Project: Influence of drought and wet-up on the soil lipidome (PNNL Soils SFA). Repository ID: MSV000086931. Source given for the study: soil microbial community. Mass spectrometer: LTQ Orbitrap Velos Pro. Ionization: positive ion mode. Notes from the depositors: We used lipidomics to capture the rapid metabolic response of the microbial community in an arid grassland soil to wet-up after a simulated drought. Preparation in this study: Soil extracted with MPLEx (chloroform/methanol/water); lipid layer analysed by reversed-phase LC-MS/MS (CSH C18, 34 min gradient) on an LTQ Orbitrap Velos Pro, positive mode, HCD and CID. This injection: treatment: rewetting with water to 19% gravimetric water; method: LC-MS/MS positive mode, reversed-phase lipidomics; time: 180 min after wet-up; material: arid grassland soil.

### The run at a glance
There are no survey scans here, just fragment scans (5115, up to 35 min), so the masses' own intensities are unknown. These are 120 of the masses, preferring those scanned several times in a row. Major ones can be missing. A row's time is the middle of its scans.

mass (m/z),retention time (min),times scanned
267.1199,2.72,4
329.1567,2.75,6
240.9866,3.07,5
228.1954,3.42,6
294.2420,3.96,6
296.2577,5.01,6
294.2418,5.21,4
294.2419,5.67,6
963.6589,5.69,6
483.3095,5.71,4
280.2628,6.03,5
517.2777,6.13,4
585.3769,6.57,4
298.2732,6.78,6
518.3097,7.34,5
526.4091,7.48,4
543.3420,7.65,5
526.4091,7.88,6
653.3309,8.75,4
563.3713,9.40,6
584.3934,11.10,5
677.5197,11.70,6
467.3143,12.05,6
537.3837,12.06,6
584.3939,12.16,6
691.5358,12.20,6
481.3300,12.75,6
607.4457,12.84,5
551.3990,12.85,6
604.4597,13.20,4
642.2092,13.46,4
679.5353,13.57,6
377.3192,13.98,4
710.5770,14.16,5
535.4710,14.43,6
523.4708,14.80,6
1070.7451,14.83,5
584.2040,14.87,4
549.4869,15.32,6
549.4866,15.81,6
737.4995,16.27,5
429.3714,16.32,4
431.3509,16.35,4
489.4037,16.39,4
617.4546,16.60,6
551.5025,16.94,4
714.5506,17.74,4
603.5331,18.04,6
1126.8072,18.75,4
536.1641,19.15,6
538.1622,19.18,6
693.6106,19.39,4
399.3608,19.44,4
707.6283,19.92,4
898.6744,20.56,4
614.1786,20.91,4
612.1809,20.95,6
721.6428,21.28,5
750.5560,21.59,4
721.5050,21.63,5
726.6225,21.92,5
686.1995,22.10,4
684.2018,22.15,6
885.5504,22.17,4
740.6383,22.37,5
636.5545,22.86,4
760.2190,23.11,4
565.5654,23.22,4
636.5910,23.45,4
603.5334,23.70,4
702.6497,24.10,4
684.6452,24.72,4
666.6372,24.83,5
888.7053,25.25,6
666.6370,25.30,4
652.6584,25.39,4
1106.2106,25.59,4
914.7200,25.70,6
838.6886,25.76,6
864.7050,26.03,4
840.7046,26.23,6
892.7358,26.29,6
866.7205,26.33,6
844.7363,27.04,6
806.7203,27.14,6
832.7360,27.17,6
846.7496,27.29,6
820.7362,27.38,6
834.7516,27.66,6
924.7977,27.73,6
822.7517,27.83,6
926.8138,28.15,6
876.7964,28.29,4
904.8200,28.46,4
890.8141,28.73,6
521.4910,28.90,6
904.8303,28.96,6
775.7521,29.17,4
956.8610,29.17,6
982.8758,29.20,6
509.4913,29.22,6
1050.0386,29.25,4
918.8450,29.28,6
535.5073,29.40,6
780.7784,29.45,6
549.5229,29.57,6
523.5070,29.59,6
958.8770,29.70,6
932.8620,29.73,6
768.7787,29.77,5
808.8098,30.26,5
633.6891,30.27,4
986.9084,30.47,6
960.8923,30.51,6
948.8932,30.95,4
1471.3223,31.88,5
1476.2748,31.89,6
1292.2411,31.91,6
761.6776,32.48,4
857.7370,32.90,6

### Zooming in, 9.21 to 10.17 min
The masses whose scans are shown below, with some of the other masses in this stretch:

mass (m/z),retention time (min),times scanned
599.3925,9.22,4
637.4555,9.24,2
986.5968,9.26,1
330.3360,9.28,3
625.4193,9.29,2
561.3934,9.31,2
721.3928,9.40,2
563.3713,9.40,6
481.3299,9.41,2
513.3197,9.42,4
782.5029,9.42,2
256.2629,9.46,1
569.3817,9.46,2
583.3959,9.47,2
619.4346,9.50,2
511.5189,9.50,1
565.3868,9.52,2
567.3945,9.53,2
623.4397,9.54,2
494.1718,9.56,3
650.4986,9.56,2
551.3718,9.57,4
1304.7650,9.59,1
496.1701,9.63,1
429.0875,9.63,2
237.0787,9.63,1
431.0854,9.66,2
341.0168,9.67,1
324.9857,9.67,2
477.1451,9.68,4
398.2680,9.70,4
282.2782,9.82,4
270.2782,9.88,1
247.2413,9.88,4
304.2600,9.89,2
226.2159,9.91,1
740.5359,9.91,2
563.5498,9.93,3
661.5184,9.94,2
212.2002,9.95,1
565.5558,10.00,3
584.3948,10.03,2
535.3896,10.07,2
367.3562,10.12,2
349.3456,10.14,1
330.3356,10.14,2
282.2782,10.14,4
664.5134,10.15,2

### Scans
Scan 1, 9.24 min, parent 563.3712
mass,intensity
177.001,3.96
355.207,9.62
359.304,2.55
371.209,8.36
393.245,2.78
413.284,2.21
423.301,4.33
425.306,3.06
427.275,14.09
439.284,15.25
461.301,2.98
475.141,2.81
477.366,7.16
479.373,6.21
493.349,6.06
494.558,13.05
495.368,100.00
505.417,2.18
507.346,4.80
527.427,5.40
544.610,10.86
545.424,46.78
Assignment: Tentative composition C36H51O5+. This ion alone may not settle the call. Some main peaks are unassigned, so the spectrum may be mixed.

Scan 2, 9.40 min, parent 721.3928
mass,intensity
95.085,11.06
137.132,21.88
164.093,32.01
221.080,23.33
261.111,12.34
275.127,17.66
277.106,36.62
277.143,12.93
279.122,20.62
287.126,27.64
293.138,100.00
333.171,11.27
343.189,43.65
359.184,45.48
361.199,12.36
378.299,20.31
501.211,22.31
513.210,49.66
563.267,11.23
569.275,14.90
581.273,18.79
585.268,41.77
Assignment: Ranked ion formulas (unconfirmed): C43H53N4O6+ 0.16. Small ions: 164.093 C7H10N5+, 137.132 C10H17+, 95.085 C7H11+.

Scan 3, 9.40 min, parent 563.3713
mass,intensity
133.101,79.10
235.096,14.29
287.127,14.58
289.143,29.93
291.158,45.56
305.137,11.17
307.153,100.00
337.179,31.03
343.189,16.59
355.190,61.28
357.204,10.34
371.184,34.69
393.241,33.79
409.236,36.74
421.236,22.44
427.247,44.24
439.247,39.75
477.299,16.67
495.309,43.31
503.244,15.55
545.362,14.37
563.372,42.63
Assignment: Tentative composition C36H51O5+. Confidence 0.53.
Annotated peaks:
  133.101: C10H13+
  235.096: C13H15O4+
  287.127: C17H19O4+
  289.143: C17H21O4+
  291.158: C17H23O4+
  305.137: C17H21O5+
  307.153: C17H23O5+
  337.179: C22H25O3+
  343.189: C21H27O4+
  355.190: C22H27O4+
  357.204: C22H29O4+
  371.184: C22H27O5+
  393.241: C26H33O3+
  409.236: C26H33O4+
  421.236: C27H33O4+
  427.247: C26H35O5+
  439.247: C27H35O5+
  477.299: C31H41O4+
  495.309: C31H43O5+
  545.362: C36H49O4+
  563.372: C36H51O5+ (precursor)

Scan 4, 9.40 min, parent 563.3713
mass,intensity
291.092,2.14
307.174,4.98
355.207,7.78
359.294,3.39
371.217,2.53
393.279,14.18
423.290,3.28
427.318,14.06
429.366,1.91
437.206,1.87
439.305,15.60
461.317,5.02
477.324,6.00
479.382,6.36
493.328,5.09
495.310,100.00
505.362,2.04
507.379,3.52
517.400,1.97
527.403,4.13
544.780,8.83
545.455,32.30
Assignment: Tentative composition C36H51O5+. This ion alone may not settle the call. Confidence 0.87.
Annotated peaks:
  427.318: C28H43O3+
  461.317: C35H41+
  493.328: C32H45O4+
  495.310: C31H43O5+

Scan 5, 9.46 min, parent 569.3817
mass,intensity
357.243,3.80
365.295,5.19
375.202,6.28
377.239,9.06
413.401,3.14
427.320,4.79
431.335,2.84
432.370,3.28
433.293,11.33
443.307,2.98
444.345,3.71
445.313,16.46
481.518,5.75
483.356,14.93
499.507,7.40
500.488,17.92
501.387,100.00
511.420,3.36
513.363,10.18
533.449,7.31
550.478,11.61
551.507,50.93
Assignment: Composition C35H53O6+; not identified further. A better scan would help confirm this. Some main peaks are unassigned, so the spectrum may be mixed.

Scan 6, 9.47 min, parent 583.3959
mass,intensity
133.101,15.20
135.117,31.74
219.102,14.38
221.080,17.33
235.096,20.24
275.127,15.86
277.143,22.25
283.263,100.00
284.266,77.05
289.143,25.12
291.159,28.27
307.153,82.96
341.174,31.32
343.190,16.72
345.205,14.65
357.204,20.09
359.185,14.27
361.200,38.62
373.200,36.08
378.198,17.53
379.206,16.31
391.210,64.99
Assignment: Tentative composition C36H55O6+. Confidence 0.51.
Annotated peaks:
  133.101: C10H13+
  135.117: C10H15+
  219.102: C13H15O3+
  221.080: C12H13O4+
  235.096: C13H15O4+
  275.127: C16H19O4+
  277.143: C16H21O4+
  283.263: C18H35O2+
  289.143: C17H21O4+
  291.159: C17H23O4+
  307.153: C17H23O5+
  341.174: C21H25O4+
  343.190: C21H27O4+
  345.205: C21H29O4+
  357.204: C22H29O4+
  359.185: C21H27O5+
  361.200: C21H29O5+
  373.200: C22H29O5+
  391.210: C22H31O6+

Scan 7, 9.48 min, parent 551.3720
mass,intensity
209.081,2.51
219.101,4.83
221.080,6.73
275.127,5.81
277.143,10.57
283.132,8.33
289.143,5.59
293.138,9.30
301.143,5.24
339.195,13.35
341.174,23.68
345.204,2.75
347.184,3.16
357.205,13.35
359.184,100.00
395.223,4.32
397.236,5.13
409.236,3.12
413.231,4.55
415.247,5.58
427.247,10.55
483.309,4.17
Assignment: Likely formula C35H50O5 ([M+H]+, ion C35H51O5+). Confidence 0.75. Likely class: Prenol lipids.
Annotated peaks:
  219.101: C13H15O3+
  221.080: C12H13O4+
  275.127: C16H19O4+
  277.143: C16H21O4+
  283.132: C18H19O3+
  289.143: C17H21O4+
  293.138: C16H21O5+
  301.143: C18H21O4+
  339.195: C22H27O3+
  341.174: C21H25O4+
  357.205: C22H29O4+
  359.184: C21H27O5+
  397.236: C25H33O4+
  413.231: C25H33O5+
  415.247: C25H35O5+
  427.247: C26H35O5+
  483.309: C30H43O5+

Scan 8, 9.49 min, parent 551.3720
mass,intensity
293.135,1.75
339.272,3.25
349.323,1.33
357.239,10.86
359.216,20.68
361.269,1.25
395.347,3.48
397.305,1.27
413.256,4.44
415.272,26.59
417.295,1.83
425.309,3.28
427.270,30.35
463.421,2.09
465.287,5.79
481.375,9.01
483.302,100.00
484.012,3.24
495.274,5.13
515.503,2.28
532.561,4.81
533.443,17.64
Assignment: Tentative composition C35H51O5+. A better scan would help confirm this. Some main peaks are unassigned, so the spectrum may be mixed.

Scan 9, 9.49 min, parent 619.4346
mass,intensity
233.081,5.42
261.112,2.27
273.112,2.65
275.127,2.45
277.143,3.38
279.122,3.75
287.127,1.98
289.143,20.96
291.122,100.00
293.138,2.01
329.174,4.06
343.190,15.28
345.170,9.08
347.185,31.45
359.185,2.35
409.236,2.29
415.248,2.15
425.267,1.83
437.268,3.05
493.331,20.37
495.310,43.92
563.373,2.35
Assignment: Ranked ion formulas (unconfirmed): C40H59O5+ 0.61. The first would be C40H58O5 as [M+H]+. If C40H59O5+: fragments: 495.310 C31H43O5+, 493.331 C32H45O4+, 347.185 C20H27O5+, 345.170 C20H25O5+, 343.190 C21H27O4+, 329.174 C20H25O4+, 291.122 C16H19O5+, 289.143 C17H21O4+, 233.081 C13H13O4+.

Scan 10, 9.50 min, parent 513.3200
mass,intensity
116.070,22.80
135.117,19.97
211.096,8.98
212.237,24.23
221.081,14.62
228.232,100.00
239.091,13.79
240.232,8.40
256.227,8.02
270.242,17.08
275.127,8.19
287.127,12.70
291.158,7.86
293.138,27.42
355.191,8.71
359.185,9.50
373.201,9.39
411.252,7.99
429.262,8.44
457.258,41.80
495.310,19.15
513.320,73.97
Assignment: Tentative composition C31H45O6+. A better scan would help confirm this.

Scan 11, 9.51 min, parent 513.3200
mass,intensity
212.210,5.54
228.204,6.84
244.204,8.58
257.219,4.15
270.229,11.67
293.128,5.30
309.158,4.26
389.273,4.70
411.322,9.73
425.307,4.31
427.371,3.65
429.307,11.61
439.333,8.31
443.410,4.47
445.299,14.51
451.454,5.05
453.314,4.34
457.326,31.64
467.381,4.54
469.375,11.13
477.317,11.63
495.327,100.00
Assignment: Composition C31H45O6+; not identified further. A better scan would help confirm this. Some main peaks are unassigned, so the spectrum may be mixed.

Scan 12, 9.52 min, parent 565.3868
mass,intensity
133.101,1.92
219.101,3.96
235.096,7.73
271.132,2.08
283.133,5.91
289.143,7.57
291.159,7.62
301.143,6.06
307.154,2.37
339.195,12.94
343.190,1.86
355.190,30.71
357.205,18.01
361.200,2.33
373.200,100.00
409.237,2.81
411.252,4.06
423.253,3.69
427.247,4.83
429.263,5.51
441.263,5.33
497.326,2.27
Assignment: Tentative composition C36H53O5+. Confidence 0.88. Likely class: Prenol lipids.
Annotated peaks:
  235.096: C13H15O4+
  283.133: C18H19O3+
  289.143: C17H21O4+
  291.159: C17H23O4+
  301.143: C18H21O4+
  339.195: C22H27O3+
  355.190: C22H27O4+
  357.205: C22H29O4+
  373.200: C22H29O5+
  411.252: C26H35O4+
  427.247: C26H35O5+
  429.263: C26H37O5+
  441.263: C27H37O5+

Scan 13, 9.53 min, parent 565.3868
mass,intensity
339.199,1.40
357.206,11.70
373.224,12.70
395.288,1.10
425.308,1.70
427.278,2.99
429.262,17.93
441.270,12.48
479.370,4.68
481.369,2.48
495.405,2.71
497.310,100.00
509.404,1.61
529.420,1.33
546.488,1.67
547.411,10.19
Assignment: Tentative composition C36H53O5+. A better scan would help confirm this. Some main peaks are unassigned, so the spectrum may be mixed.

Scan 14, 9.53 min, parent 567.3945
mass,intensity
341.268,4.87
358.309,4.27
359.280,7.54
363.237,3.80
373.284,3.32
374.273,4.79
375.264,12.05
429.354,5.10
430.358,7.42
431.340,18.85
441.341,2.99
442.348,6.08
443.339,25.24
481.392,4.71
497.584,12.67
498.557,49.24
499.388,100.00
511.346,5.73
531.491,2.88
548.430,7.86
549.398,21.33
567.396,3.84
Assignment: Tentative composition C36H53O5+. What was isolated is the M+2 isotope of that ion.

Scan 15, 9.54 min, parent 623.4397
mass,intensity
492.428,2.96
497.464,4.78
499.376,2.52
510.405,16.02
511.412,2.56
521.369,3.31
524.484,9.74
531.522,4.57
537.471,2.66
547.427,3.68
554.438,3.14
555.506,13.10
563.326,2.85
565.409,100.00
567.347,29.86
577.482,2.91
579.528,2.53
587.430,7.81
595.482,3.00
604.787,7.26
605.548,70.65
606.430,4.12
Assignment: Tentative composition C38H59N2O5+. A better scan would help confirm this. Confidence 0.78.
Annotated peaks:
  510.405: C34H54O3+•
  565.409: C36H55NO4+•

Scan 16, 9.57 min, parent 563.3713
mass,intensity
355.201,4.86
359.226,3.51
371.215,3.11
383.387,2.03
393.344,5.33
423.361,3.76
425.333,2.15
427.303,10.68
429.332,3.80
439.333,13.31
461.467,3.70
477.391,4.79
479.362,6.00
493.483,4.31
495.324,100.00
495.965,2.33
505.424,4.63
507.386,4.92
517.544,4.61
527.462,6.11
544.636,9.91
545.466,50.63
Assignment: Tentative composition C36H51O5+. This ion alone may not settle the call. Confidence 0.86.
Annotated peaks:
  439.333: C33H43+
  495.324: C35H43O2+

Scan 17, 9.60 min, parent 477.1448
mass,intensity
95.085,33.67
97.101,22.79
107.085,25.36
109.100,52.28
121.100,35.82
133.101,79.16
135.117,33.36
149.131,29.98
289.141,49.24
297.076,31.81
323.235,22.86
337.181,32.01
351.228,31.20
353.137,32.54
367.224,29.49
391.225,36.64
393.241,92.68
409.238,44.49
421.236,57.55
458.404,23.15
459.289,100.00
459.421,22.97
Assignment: Small ions: 135.117 C10H15+, 133.101 C10H13+, 121.100 C9H13+, 109.100 C8H13+, 107.085 C8H11+, 97.101 C7H13+, 95.085 C7H11+.

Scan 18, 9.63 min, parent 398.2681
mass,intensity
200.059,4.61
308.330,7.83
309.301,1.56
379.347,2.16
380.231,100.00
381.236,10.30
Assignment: Tentative composition C25H36NO3+. A better scan would help confirm this.

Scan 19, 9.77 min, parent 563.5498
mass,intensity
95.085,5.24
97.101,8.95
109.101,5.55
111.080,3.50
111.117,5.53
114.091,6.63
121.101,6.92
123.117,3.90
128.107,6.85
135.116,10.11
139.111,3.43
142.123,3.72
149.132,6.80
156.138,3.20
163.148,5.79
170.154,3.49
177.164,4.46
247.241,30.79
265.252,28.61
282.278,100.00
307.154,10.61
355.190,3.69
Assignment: Composition C36H71N2O2+; not identified further. Confidence 1.00. Likely class: Fatty Acyls.
Annotated peaks:
  95.085: C7H11+
  97.101: C7H13+
  109.101: C8H13+
  111.117: C8H15+
  114.091: C6H12NO+
  121.101: C9H13+
  128.107: C7H14NO+
  135.116: C10H15+
  149.132: C11H17+
  163.148: C12H19+
  177.164: C13H21+
  247.241: C18H31+
  265.252: C18H33O+
  282.278: C18H36NO+

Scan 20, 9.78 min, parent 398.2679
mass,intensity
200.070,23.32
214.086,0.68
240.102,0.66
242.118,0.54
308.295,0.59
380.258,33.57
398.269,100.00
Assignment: Likely formula C25H35NO3 ([M+H]+, ion C25H36NO3+). Confidence 0.98.
Annotated peaks:
  200.070: C12H10NO2+
  380.258: C25H34NO2+
  398.269: C25H36NO3+ (precursor)

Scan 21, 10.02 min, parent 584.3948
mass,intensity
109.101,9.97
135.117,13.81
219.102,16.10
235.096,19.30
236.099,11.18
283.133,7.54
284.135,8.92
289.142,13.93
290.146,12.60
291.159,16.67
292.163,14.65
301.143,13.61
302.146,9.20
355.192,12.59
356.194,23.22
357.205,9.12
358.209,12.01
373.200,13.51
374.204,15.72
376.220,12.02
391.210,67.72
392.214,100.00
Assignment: Small ions: 135.117 C10H15+, 109.101 C8H13+.

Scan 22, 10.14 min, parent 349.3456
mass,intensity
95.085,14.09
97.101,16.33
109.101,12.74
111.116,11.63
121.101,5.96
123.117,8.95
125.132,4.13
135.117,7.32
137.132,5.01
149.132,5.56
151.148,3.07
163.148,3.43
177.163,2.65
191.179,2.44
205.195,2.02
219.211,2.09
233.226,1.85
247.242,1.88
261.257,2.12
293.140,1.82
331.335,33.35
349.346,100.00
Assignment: Composition C24H45O+; not identified further. Confidence 1.00.
Annotated peaks:
  95.085: C7H11+
  97.101: C7H13+
  109.101: C8H13+
  111.116: C8H15+
  121.101: C9H13+
  123.117: C9H15+
  125.132: C9H17+
  135.117: C10H15+
  137.132: C10H17+
  149.132: C11H17+
  151.148: C11H19+
  163.148: C12H19+
  177.163: C13H21+
  191.179: C14H23+
  205.195: C15H25+
  219.211: C16H27+
  233.226: C17H29+
  247.242: C18H31+
  261.257: C19H33+
  331.335: C24H43+
  349.346: C24H45O+ (precursor)

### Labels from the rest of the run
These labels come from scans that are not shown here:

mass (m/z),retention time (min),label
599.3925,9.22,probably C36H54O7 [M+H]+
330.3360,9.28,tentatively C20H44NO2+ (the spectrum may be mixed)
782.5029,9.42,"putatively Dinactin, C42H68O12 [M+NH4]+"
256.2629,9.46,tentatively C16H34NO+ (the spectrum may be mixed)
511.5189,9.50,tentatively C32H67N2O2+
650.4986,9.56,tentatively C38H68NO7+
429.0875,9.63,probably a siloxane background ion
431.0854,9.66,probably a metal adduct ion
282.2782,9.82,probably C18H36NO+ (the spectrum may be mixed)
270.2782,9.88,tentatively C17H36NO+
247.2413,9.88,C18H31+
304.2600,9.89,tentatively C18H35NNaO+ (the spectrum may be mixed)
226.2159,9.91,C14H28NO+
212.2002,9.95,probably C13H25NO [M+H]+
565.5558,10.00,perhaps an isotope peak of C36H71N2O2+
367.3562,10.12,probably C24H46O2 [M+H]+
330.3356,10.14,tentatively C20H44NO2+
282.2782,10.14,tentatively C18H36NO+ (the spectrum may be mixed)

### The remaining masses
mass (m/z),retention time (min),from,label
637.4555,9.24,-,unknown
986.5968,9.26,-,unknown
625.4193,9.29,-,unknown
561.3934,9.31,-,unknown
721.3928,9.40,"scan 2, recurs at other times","unknown (perhaps background, or a peak's tail)"
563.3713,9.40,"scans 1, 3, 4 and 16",tentatively C36H51O5+ (the spectrum may be mixed)
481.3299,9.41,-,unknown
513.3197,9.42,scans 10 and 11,tentatively C31H45O6+
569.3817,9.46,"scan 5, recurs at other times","probably C35H53O6+ (the spectrum may be mixed) (perhaps background, or a peak's tail)"
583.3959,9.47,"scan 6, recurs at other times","tentatively C36H55O6+ (perhaps background, or a peak's tail)"
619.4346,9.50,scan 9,unknown
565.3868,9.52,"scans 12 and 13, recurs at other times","tentatively C36H53O5+ (perhaps background, or a peak's tail)"
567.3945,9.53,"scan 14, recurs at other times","perhaps an isotope peak of C36H53O5+ (perhaps background, or a peak's tail)"
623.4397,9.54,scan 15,tentatively C38H59N2O5+
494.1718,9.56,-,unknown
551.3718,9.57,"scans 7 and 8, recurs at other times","probably C35H50O5 [M+H]+ (perhaps background, or a peak's tail)"
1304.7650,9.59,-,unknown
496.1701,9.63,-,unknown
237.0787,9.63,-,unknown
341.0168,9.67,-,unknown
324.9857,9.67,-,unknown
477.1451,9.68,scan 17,unknown
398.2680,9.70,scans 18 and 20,probably C25H35NO3 [M+H]+
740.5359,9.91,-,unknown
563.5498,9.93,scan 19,C36H71N2O2+
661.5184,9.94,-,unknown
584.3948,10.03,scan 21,unknown
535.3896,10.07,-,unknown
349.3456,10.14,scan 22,C24H45O+
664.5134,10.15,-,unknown